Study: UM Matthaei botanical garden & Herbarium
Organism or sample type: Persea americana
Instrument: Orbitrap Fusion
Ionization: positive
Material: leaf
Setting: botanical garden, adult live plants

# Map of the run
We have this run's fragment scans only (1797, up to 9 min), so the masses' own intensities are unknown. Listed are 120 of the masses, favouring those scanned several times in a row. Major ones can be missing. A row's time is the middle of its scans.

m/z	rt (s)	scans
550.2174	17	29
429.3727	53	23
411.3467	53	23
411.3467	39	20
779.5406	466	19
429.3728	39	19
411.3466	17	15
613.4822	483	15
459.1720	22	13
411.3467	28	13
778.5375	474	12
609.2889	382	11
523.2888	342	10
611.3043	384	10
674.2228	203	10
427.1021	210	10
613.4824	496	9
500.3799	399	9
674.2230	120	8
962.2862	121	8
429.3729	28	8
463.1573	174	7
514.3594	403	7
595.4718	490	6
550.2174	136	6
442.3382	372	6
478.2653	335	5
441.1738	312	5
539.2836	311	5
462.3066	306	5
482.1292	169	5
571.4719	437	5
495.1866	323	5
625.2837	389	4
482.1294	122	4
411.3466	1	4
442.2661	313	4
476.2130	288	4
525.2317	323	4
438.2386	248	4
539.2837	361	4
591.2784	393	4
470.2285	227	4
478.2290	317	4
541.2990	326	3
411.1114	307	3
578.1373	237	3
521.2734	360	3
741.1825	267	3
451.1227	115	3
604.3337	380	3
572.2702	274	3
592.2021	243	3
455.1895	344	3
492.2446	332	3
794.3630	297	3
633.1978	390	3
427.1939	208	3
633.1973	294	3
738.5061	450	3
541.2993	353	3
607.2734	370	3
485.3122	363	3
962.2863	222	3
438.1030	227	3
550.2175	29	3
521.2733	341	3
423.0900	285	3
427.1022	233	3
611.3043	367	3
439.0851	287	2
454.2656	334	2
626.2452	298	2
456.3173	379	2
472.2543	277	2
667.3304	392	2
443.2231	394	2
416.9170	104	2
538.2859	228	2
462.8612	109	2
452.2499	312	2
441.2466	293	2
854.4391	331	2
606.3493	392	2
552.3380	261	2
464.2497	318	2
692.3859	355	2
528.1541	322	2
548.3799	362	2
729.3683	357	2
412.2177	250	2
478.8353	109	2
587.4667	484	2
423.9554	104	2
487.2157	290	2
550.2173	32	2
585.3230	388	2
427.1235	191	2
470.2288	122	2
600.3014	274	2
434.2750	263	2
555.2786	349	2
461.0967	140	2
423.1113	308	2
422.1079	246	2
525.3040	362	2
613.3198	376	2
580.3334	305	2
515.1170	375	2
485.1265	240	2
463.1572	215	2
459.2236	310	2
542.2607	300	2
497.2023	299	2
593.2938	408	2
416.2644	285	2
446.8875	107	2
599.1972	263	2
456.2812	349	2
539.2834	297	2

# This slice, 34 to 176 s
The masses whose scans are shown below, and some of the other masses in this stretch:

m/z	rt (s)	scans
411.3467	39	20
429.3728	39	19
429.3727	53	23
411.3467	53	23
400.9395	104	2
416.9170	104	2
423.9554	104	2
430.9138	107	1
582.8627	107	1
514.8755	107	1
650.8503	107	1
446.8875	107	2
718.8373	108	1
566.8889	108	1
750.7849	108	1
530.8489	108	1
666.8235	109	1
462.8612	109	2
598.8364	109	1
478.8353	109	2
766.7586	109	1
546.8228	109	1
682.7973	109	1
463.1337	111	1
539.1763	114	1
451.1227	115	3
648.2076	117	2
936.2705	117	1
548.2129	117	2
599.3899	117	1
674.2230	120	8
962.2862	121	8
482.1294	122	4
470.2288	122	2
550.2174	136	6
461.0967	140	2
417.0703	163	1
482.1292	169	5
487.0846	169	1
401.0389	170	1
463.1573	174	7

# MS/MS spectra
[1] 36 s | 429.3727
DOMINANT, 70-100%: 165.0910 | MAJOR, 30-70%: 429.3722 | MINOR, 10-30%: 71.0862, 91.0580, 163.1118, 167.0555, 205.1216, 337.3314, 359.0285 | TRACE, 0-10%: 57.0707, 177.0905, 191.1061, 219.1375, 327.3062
Ion formula probably C29H49O2+.
Peak formulas, by exact mass:
57.0707: C4H9+
71.0862: C5H11+
163.1118: C11H15O+
165.0910: C10H13O2+
177.0905: C11H13O2+
191.1061: C12H15O2+
205.1216: C13H17O2+
219.1375: C14H19O2+
327.3062: C24H39+
429.3722: C29H49O2+ (precursor)

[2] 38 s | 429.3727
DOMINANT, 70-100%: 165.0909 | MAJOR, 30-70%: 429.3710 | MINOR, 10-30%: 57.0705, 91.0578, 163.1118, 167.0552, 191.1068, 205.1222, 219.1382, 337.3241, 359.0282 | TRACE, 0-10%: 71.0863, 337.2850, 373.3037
Ion formula C29H49O2+; adduct and structure open.
Peak formulas, by exact mass:
57.0705: C4H9+
71.0863: C5H11+
163.1118: C11H15O+
165.0909: C10H13O2+
191.1068: C12H15O2+
205.1222: C13H17O2+
219.1382: C14H19O2+
429.3710: C29H49O2+ (precursor)

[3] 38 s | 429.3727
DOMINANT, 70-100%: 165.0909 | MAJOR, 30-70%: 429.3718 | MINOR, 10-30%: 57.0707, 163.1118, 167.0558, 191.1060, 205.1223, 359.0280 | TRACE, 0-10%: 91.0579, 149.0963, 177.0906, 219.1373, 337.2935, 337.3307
Ion formula C29H49O2+; adduct and structure open.
Peak formulas, by exact mass:
57.0707: C4H9+
149.0963: C10H13O+
163.1118: C11H15O+
165.0909: C10H13O2+
177.0906: C11H13O2+
191.1060: C12H15O2+
205.1223: C13H17O2+
219.1373: C14H19O2+
429.3718: C29H49O2+ (precursor)

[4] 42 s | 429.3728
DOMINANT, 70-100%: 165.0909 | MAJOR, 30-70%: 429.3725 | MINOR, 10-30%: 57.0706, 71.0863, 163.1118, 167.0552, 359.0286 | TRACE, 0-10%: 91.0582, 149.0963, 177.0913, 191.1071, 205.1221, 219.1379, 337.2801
Ion formula C29H49O2+; adduct and structure open.
Peak formulas, by exact mass:
57.0706: C4H9+
71.0863: C5H11+
149.0963: C10H13O+
163.1118: C11H15O+
165.0909: C10H13O2+
177.0913: C11H13O2+
191.1071: C12H15O2+
205.1221: C13H17O2+
219.1379: C14H19O2+
429.3725: C29H49O2+ (precursor)

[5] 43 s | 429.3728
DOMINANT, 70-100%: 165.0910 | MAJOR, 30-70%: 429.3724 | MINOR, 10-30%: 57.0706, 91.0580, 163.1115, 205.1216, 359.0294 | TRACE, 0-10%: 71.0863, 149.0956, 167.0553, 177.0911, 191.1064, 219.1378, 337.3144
Ion formula C29H49O2+; adduct and structure open.
Peak formulas, by exact mass:
57.0706: C4H9+
71.0863: C5H11+
149.0956: C10H13O+
163.1115: C11H15O+
165.0910: C10H13O2+
177.0911: C11H13O2+
191.1064: C12H15O2+
205.1216: C13H17O2+
219.1378: C14H19O2+
429.3724: C29H49O2+ (precursor)

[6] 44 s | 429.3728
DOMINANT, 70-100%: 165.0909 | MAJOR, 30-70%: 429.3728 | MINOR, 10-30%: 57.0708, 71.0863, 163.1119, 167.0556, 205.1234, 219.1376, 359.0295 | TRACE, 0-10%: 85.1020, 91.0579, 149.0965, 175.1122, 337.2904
Ion formula C29H49O2+; adduct and structure open.
Chance of each structure:
Cc1c(C)c2c(c(C)c1O)C=CC(C)(CCCC(C)CCCC(C)CCCC(C)C)O2 as [M+H]+ (0.12)
Tocopherylquinone, CC1=C(C)C(=O)C(CCC(C)(O)CCCC(C)CCCC(C)CCCC(C)C)=C(C)C1=O as [M+H-H2O]+ (0.09)
Cc1c(C)c2c(c(C)c1O)CCC(C)(CCCC(C)CCCC(C)CCCC(C)(C)O)O2 as [M+H-H2O]+ (0.04)
13-hydroxy-alpha-tocopherol, Cc1c(C)c2c(c(C)c1O)CCC(C)(CCCC(C)CCCC(C)CCCC(C)CO)O2 as [M+H-H2O]+ (0.03)
something else (0.72)
Peak formulas, by exact mass:
57.0708: C4H9+
71.0863: C5H11+
85.1020: C6H13+
149.0965: C10H13O+
163.1119: C11H15O+
165.0909: C10H13O2+
175.1122: C12H15O+
205.1234: C13H17O2+
219.1376: C14H19O2+
429.3728: C29H49O2+ (precursor)

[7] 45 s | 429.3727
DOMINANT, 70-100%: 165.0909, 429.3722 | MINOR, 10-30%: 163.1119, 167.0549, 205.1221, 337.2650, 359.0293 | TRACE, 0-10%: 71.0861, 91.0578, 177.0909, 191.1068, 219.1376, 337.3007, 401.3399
Ion formula C29H49O2+; adduct and structure open.
Peak formulas, by exact mass:
71.0861: C5H11+
163.1119: C11H15O+
165.0909: C10H13O2+
177.0909: C11H13O2+
191.1068: C12H15O2+
205.1221: C13H17O2+
219.1376: C14H19O2+
401.3399: C27H45O2+
429.3722: C29H49O2+ (precursor)

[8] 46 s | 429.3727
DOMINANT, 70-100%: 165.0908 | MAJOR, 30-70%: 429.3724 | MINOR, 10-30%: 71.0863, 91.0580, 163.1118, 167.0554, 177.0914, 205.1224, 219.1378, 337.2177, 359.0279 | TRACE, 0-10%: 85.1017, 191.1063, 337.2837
Ion formula C29H49O2+; adduct and structure open.
Chance of each structure for C29H48O2 [M+H]+:
Cc1c(C)c2c(c(C)c1O)CCC(C)(C=CCC(C)CCCC(C)CCCC(C)C)O2 (0.26)
something else (0.74)
Peak formulas, by exact mass:
71.0863: C5H11+
85.1017: C6H13+
163.1118: C11H15O+
165.0908: C10H13O2+
177.0914: C11H13O2+
191.1063: C12H15O2+
205.1224: C13H17O2+
219.1378: C14H19O2+
429.3724: C29H49O2+ (precursor)

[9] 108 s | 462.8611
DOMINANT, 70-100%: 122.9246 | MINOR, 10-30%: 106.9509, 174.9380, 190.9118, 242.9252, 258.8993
Likely inorganic or metal-containing ion.

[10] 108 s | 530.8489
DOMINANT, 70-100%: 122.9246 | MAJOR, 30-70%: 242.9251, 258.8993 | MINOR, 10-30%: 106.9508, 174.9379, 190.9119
Likely inorganic or metal-containing ion.

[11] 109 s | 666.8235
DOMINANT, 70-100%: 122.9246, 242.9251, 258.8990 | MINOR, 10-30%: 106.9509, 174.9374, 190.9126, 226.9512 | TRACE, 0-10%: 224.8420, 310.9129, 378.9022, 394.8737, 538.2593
Likely inorganic or metal-containing ion.

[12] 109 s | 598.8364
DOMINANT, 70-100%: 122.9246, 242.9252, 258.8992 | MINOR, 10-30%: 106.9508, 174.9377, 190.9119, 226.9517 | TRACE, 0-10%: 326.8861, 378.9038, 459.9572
Likely inorganic or metal-containing ion.

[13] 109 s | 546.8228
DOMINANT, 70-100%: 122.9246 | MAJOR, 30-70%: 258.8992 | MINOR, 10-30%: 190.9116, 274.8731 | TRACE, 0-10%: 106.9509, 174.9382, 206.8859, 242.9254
Likely inorganic or metal-containing ion.

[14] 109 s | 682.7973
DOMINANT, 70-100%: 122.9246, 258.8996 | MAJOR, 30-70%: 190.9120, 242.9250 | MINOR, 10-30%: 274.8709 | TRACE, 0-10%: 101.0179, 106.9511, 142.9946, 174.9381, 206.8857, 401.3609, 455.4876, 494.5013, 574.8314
Likely inorganic or metal-containing ion.

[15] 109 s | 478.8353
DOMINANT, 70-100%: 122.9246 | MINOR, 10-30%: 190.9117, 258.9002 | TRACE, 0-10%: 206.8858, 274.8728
Likely inorganic or metal-containing ion.

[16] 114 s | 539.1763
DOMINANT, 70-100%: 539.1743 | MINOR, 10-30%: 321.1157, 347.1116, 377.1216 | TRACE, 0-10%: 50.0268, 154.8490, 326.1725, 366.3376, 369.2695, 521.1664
Ion formula probably C25H31O13+. Another ion of the same compound would help confirm this.

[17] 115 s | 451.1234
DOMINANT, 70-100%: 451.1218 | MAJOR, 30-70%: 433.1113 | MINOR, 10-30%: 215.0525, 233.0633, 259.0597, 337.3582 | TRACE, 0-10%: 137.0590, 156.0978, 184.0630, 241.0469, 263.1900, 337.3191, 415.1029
Ion formula probably C21H23O11+. Another ion of the same compound would help confirm this.
Peak formulas, by exact mass:
137.0590: C8H9O2+
259.0597: C14H11O5+
415.1029: C21H19O9+
433.1113: C21H21O10+
451.1218: C21H23O11+ (precursor)

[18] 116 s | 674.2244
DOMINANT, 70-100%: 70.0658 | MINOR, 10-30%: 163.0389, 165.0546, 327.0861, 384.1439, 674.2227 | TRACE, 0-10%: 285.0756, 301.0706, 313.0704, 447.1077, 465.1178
Ranked ion formulas (unconfirmed): C36H36NO12+, score 0.42. Small ions: 70.0658 C4H8N+. Commonly read as 70.0658 (proline immonium), though other structures fit.

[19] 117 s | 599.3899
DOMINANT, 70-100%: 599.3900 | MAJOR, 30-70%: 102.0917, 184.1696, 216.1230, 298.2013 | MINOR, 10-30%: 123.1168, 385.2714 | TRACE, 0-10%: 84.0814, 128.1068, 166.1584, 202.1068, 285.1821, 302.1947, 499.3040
Ranked ion formulas (unconfirmed): C31H55N2O9+, score 0.31. Small ions: 166.1584 C11H20N+, 123.1168 C9H15+, 102.0917 C5H12NO+, 84.0814 C5H10N+.

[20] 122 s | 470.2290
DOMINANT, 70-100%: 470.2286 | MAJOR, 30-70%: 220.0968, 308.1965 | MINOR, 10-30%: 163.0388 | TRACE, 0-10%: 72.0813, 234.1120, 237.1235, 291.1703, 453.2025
[M+H]+ of C25H31N3O6; a weak lead is NCCCN(CCCCNC(=O)C=Cc1ccc(O)c(O)c1)C(=O)C=Cc1ccc(O)c(O)c1 or something close to it.
Peak formulas, by exact mass:
72.0813: C4H10N+
163.0388: C9H7O3+
220.0968: C12H14NO3+
234.1120: C13H16NO3+
237.1235: C12H17N2O3+
291.1703: C16H23N2O3+
308.1965: C16H26N3O3+
453.2025: C25H29N2O6+
470.2286: C25H32N3O6+ (precursor)

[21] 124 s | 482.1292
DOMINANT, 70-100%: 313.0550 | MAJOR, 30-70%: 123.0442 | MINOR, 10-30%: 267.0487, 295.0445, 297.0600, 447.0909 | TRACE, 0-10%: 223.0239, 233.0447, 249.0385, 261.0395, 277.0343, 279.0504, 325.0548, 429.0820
Ion C21H24NO12+, likely [M+NH4]+ of C21H20O12; structure open.
Peak formulas, by exact mass:
123.0442: C7H7O2+
223.0239: C10H7O6+
233.0447: C12H9O5+
249.0385: C12H9O6+
261.0395: C13H9O6+
277.0343: C13H9O7+
279.0504: C13H11O7+
295.0445: C13H11O8+
297.0600: C13H13O8+
313.0550: C13H13O9+
325.0548: C14H13O9+
429.0820: C21H17O10+
447.0909: C21H19O11+

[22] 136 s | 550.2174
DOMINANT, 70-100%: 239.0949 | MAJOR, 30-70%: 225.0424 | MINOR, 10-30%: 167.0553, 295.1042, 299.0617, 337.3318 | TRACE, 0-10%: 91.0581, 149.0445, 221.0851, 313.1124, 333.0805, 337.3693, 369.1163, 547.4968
Likely siloxane background ion.

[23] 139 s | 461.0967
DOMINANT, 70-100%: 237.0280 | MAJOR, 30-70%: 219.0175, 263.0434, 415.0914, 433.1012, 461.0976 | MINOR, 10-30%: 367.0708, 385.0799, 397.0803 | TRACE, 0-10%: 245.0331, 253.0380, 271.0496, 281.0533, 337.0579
Likely metal adduct ion.

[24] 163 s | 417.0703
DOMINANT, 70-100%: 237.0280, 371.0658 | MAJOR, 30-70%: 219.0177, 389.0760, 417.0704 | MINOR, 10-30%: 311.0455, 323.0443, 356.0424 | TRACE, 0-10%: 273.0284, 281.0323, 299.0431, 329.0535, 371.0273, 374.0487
Likely metal adduct ion.

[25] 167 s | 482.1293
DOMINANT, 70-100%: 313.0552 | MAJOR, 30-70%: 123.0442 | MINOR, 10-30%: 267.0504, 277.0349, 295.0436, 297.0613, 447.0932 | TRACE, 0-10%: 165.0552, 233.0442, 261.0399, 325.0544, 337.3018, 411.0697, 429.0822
Ion C21H24NO12+, likely [M+NH4]+ of C21H20O12; structure open.
Peak formulas, by exact mass:
123.0442: C7H7O2+
165.0552: C9H9O3+
233.0442: C12H9O5+
261.0399: C13H9O6+
267.0504: C12H11O7+
277.0349: C13H9O7+
297.0613: C13H13O8+
313.0552: C13H13O9+
325.0544: C14H13O9+
411.0697: C21H15O9+
429.0822: C21H17O10+
447.0932: C21H19O11+

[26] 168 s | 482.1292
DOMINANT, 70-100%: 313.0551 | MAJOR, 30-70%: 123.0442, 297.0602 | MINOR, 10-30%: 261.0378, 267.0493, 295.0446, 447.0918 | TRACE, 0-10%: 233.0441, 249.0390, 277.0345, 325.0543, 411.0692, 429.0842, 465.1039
Ion C21H24NO12+, likely [M+NH4]+ of C21H20O12; structure open.
Peak formulas, by exact mass:
123.0442: C7H7O2+
233.0441: C12H9O5+
249.0390: C12H9O6+
267.0493: C12H11O7+
277.0345: C13H9O7+
295.0446: C13H11O8+
297.0602: C13H13O8+
313.0551: C13H13O9+
325.0543: C14H13O9+
447.0918: C21H19O11+
465.1039: C21H21O12+

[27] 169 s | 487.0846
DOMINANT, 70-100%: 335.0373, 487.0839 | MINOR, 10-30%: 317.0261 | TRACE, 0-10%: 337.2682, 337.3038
Comes out with scan 25, and the two masses fit one molecule, C21H20O12, as [M+NH4]+ there and [M+Na]+ here. So this ion is probably C21H20NaO12+.
Peak formulas, by exact mass:
317.0261: C13H10NaO8+
335.0373: C13H12NaO9+
487.0839: C21H20NaO12+ (precursor)

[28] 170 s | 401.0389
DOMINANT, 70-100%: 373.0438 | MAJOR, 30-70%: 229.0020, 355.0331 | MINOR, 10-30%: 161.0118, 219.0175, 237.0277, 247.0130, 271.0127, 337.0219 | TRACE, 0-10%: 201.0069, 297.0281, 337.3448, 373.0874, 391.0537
Likely metal adduct ion.

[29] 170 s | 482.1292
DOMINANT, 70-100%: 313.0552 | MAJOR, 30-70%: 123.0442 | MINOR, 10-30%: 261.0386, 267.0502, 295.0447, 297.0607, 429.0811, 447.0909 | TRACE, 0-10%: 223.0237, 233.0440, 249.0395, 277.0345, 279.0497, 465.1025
Ion C21H24NO12+, likely [M+NH4]+ of C21H20O12; structure open.
Peak formulas, by exact mass:
123.0442: C7H7O2+
223.0237: C10H7O6+
233.0440: C12H9O5+
249.0395: C12H9O6+
261.0386: C13H9O6+
267.0502: C12H11O7+
277.0345: C13H9O7+
279.0497: C13H11O7+
295.0447: C13H11O8+
297.0607: C13H13O8+
313.0552: C13H13O9+
429.0811: C21H17O10+
447.0909: C21H19O11+
465.1025: C21H21O12+

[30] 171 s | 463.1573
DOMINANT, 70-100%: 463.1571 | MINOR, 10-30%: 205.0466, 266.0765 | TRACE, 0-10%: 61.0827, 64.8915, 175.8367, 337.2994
Ion formula probably C21H28NaO10+.
Peak formulas, by exact mass:
205.0466: C9H10NaO4+
266.0765: C11H15NaO6+•
463.1571: C21H28NaO10+ (precursor)

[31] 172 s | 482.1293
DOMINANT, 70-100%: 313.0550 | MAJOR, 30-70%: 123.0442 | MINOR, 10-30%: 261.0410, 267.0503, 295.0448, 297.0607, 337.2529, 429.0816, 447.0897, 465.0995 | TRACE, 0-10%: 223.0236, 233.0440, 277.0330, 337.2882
Ion C21H24NO12+, likely [M+NH4]+ of C21H20O12; structure open.
Peak formulas, by exact mass:
123.0442: C7H7O2+
223.0236: C10H7O6+
233.0440: C12H9O5+
267.0503: C12H11O7+
295.0448: C13H11O8+
297.0607: C13H13O8+
313.0550: C13H13O9+
429.0816: C21H17O10+

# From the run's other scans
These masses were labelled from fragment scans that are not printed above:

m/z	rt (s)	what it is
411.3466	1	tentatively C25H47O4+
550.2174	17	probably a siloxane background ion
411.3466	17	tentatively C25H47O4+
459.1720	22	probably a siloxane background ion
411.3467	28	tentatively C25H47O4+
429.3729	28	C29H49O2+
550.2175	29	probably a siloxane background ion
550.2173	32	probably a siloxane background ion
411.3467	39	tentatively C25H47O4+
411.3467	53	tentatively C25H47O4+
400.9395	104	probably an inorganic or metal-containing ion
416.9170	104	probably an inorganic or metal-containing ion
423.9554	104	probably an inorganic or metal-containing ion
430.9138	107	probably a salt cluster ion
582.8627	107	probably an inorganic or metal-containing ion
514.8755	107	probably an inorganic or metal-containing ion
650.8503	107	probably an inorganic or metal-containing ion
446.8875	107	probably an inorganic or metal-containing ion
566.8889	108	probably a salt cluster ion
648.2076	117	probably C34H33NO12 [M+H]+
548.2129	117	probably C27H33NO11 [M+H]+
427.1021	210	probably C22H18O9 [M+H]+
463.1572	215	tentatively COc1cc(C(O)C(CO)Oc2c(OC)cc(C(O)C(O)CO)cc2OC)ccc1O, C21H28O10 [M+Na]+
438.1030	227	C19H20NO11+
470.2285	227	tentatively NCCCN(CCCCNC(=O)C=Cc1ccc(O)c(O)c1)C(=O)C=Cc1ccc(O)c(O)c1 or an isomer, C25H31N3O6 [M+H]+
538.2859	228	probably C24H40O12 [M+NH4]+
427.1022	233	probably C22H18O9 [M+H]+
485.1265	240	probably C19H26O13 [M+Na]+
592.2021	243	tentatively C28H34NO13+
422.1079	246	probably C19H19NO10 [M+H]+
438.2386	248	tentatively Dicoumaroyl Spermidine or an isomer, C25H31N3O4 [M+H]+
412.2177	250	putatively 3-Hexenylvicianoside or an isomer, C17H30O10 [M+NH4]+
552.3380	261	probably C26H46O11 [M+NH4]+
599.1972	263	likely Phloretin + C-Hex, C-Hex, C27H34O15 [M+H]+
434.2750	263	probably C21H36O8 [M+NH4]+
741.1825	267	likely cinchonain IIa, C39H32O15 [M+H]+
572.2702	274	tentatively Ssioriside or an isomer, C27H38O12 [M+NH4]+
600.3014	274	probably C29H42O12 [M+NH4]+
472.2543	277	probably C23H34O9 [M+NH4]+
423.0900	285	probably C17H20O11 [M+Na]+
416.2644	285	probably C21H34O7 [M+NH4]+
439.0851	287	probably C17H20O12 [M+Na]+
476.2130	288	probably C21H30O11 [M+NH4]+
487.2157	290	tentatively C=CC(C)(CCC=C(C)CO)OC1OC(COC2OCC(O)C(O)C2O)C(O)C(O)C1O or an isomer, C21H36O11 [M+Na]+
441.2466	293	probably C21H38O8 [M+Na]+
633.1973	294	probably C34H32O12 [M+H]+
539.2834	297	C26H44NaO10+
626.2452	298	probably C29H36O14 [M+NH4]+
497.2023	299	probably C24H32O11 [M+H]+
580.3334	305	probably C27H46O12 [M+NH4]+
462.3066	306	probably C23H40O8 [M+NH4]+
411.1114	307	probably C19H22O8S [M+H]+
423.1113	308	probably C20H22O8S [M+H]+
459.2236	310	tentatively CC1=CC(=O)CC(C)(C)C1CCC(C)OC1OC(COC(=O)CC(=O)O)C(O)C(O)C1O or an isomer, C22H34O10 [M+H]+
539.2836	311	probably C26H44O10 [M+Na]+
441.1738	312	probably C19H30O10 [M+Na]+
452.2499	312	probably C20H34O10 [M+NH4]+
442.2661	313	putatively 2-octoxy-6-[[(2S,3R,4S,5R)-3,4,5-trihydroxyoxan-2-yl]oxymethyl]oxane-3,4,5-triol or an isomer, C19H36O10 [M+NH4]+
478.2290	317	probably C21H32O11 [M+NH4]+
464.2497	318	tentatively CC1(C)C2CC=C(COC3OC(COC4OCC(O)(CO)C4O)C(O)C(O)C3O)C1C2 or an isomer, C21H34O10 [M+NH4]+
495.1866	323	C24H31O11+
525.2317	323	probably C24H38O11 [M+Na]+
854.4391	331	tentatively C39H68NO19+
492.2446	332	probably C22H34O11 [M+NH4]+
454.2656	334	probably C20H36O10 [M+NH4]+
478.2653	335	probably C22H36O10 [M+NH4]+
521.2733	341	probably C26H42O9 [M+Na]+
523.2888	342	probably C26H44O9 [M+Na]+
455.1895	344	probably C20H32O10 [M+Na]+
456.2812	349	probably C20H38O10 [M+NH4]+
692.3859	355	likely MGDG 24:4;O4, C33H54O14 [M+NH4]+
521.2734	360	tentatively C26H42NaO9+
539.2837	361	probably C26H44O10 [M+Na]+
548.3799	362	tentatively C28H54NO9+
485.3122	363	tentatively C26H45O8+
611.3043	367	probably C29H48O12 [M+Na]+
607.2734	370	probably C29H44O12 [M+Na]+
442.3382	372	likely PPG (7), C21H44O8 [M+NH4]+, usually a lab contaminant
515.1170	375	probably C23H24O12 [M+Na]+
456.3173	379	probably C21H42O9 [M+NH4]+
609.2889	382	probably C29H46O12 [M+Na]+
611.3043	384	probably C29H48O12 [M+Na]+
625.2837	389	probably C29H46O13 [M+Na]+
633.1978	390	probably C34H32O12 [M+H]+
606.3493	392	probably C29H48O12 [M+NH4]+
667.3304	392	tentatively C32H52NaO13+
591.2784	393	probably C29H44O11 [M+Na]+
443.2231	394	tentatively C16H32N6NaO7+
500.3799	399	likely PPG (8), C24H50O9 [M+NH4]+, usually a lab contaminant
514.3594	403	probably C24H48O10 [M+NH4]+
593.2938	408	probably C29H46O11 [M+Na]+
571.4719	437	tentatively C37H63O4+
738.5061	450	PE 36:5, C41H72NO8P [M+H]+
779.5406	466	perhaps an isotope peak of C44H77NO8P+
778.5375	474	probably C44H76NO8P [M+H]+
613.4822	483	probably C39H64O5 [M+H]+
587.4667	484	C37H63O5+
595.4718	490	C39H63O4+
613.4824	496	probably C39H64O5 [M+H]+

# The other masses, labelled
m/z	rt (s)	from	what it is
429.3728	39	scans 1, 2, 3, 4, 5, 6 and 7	tentatively C29H49O2+
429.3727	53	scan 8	C29H49O2+
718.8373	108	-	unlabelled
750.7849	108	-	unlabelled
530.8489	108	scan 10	probably an inorganic or metal-containing ion
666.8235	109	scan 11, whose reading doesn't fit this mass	unlabelled
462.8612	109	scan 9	probably an inorganic or metal-containing ion
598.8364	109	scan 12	probably an inorganic or metal-containing ion
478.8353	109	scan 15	probably an inorganic or metal-containing ion
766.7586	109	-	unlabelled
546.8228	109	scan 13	probably an inorganic or metal-containing ion
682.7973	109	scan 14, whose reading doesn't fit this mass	unlabelled
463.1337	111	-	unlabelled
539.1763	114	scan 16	tentatively C25H31O13+
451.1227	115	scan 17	tentatively C21H23O11+
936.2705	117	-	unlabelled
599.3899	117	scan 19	unlabelled
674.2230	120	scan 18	unlabelled
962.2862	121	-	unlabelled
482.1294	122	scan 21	probably C21H20O12 [M+NH4]+
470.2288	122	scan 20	tentatively NCCCN(CCCCNC(=O)C=Cc1ccc(O)c(O)c1)C(=O)C=Cc1ccc(O)c(O)c1 or an isomer, C25H31N3O6 [M+H]+
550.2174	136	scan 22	probably a siloxane background ion
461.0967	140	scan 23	probably a metal adduct ion
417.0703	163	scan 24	probably a metal adduct ion
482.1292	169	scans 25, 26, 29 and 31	probably C21H20O12 [M+NH4]+
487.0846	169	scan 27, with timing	probably [M+Na]+ of the molecule that gives 482.1292 (C21H20O12)
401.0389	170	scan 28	probably a metal adduct ion
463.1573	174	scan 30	tentatively C21H28NaO10+
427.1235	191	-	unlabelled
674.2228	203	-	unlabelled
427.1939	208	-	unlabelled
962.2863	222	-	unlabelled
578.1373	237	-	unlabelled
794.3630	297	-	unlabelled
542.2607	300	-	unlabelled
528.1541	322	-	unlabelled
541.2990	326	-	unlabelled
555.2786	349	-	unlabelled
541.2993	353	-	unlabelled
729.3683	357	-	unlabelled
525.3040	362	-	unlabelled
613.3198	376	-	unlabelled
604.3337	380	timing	probably [M+NH4]+ of the molecule that gives 609.2889 (C29H46O12)
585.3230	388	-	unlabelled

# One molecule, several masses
- At 169 s, 2 masses probably come from one molecule, C21H20O12: 482.1292 [M+NH4]+ and 487.0846 [M+Na]+.
- At 382 s, 2 masses probably come from one molecule, C29H46O12: 609.2889 [M+Na]+ and 604.3337 [M+NH4]+.